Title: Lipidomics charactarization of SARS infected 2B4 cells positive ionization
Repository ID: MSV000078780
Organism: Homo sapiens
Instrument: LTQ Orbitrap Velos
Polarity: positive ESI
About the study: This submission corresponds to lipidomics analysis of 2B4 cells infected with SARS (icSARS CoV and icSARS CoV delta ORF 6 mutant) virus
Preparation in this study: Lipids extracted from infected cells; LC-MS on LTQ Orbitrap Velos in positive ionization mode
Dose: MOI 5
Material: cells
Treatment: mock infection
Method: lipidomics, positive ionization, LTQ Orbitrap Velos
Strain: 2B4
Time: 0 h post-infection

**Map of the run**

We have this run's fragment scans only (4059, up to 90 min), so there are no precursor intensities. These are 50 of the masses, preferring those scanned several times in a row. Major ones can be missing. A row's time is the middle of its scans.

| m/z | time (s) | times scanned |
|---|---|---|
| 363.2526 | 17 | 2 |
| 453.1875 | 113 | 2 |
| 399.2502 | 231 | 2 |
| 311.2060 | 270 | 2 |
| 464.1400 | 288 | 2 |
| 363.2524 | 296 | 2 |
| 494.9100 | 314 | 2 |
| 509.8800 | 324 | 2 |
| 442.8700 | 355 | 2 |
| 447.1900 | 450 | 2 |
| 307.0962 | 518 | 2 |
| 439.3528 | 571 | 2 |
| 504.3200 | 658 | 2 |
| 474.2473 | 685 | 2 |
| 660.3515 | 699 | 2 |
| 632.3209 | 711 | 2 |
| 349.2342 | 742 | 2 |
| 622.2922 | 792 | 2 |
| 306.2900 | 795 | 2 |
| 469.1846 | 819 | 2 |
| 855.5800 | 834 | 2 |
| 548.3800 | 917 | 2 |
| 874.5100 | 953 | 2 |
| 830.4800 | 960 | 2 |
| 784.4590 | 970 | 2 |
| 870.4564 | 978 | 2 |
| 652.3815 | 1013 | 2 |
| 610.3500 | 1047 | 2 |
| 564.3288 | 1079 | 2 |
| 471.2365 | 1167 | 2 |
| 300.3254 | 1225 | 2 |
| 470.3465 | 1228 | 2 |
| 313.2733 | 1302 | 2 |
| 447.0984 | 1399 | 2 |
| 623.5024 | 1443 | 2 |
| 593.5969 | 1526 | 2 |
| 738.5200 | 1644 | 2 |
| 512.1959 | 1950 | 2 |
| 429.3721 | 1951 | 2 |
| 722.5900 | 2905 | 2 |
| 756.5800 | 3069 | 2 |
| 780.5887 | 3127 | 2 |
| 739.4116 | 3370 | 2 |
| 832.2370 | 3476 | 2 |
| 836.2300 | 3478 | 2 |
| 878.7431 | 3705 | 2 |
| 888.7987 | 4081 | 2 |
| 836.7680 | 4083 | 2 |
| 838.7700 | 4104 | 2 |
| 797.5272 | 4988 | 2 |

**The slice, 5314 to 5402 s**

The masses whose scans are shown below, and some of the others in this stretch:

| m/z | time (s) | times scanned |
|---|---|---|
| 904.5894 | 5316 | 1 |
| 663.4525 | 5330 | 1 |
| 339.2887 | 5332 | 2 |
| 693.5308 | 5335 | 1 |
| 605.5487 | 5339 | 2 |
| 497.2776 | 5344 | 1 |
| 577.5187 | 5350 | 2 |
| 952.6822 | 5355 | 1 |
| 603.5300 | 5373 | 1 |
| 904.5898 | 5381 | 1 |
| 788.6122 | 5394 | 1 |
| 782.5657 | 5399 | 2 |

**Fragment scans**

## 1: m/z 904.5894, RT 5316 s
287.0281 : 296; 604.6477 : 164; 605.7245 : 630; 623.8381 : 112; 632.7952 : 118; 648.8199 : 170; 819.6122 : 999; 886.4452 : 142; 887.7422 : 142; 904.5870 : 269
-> Best ion formula, uncertain: C47H87NO13P+.

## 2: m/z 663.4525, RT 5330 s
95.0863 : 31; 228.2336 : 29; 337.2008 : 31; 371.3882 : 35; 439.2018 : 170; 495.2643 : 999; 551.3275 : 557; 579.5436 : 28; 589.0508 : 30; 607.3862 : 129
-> [M+H]+ of C42H63O4P; probably Tris(2,4-di-tert-butylphenyl)phosphate, CC(C)(C)c1ccc(OP(=O)(Oc2ccc(C(C)(C)C)cc2C(C)(C)C)Oc2ccc(C(C)(C)C)cc2C(C)(C)C)c(C(C)(C)C)c1 or a near isomer. Estimated probability 0.74. Class: Organic phosphoric acids and derivatives.
Ranked candidates for C42H63O4P [M+H]+: Tris(2,4-di-tert-butylphenyl)phosphate, CC(C)(C)c1ccc(OP(=O)(Oc2ccc(C(C)(C)C)cc2C(C)(C)C)Oc2ccc(C(C)(C)C)cc2C(C)(C)C)c(C(C)(C)C)c1, p=0.43; tris(3,5-ditert-butylphenyl) phosphate, CC(C)(C)c1cc(OP(=O)(Oc2cc(C(C)(C)C)cc(C(C)(C)C)c2)Oc2cc(C(C)(C)C)cc(C(C)(C)C)c2)cc(C(C)(C)C)c1, p=0.04; other, p=0.53
Peaks: m/z 439.2018 C26H32O4P+; m/z 495.2643 C30H40O4P+ (loss of C12H24); m/z 551.3275 C34H48O4P+ (loss of C8H16)

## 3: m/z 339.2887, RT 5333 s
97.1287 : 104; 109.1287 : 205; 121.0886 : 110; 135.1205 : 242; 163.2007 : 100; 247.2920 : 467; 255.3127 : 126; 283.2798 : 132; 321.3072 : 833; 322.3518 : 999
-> Ion formula C21H39O3+; adduct and structure open. A better scan would help confirm this. Much of the strong signal is not assigned to this ion.

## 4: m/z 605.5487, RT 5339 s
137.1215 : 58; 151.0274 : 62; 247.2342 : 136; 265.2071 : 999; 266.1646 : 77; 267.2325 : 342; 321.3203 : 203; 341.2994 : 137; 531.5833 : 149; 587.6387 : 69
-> Best ion formula, uncertain: C39H73O4+.

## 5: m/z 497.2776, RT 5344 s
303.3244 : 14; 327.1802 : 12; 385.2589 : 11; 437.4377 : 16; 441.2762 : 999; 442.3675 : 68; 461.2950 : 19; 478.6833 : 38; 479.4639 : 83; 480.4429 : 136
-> Best ion formula, uncertain: C28H43NaO4P+. Another ion of the same compound would help confirm this. Much of the strong signal is not assigned to this ion.

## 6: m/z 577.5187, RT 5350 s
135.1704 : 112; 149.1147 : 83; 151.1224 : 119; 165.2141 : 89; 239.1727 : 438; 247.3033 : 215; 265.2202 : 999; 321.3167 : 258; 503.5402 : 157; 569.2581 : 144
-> Ion formula C37H69O4+; adduct and structure open. A better scan would help confirm this. Much of the strong signal is not assigned to this ion.

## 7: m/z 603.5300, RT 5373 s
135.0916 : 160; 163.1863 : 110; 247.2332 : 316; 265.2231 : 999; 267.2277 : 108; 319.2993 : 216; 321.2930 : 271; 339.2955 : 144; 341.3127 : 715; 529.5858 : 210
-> Best ion formula, uncertain: C39H71O4+. A better scan would help confirm this. Much of the strong signal is not assigned to this ion.

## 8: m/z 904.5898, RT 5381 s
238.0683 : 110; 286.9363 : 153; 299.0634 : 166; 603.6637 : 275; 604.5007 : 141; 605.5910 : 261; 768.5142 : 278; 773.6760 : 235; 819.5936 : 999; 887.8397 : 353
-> Best ion formula, uncertain: C47H87NO13P+. A better scan would help confirm this.

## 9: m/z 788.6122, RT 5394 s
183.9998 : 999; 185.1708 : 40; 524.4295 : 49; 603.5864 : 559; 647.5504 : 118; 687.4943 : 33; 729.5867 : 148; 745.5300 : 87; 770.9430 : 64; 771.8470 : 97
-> Tentatively the lipid PC 36:1 (C44H86NO8P, [M+H]+). A better scan would help confirm this. Estimated probability 0.64.
Peaks: m/z 183.9998 C3H7NO6P+; m/z 524.4295 C31H58NO5+; m/z 647.5504 C41H76O3P+

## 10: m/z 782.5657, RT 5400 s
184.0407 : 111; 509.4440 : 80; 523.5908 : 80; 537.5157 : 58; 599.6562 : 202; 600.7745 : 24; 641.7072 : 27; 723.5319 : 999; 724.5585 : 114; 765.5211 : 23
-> [M+Na]+ of PC 34:1, C42H82NO8P. A better scan would help confirm this. Estimated probability 0.90.
Peaks: m/z 724.5585 C40H80NNaO6P+ (loss of C2H2O2)

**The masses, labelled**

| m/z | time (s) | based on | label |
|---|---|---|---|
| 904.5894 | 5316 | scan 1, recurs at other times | tentatively C47H87NO13P+ (perhaps background, or a peak's tail) |
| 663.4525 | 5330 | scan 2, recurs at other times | likely Tris(2,4-di-tert-butylphenyl)phosphate or an isomer, C42H63O4P [M+H]+, usually a lab contaminant (perhaps background, or a peak's tail) |
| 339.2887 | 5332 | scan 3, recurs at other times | probably C21H39O3+ (the spectrum may be mixed) (perhaps background, or a peak's tail) |
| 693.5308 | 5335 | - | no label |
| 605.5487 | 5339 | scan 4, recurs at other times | tentatively C39H73O4+ (perhaps background, or a peak's tail) |
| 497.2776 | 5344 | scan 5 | tentatively C28H43NaO4P+ (the spectrum may be mixed) |
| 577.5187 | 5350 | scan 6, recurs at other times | probably C37H69O4+ (the spectrum may be mixed) (perhaps background, or a peak's tail) |
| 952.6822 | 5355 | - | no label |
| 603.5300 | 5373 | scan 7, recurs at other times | tentatively C39H71O4+ (the spectrum may be mixed) (perhaps background, or a peak's tail) |
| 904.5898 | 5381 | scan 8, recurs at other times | tentatively C47H87NO13P+ (perhaps background, or a peak's tail) |
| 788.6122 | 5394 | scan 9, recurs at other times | tentatively PC 36:1, C44H86NO8P [M+H]+ (perhaps background, or a peak's tail) |
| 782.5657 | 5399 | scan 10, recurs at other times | likely PC 34:1, C42H82NO8P [M+Na]+ (perhaps background, or a peak's tail) |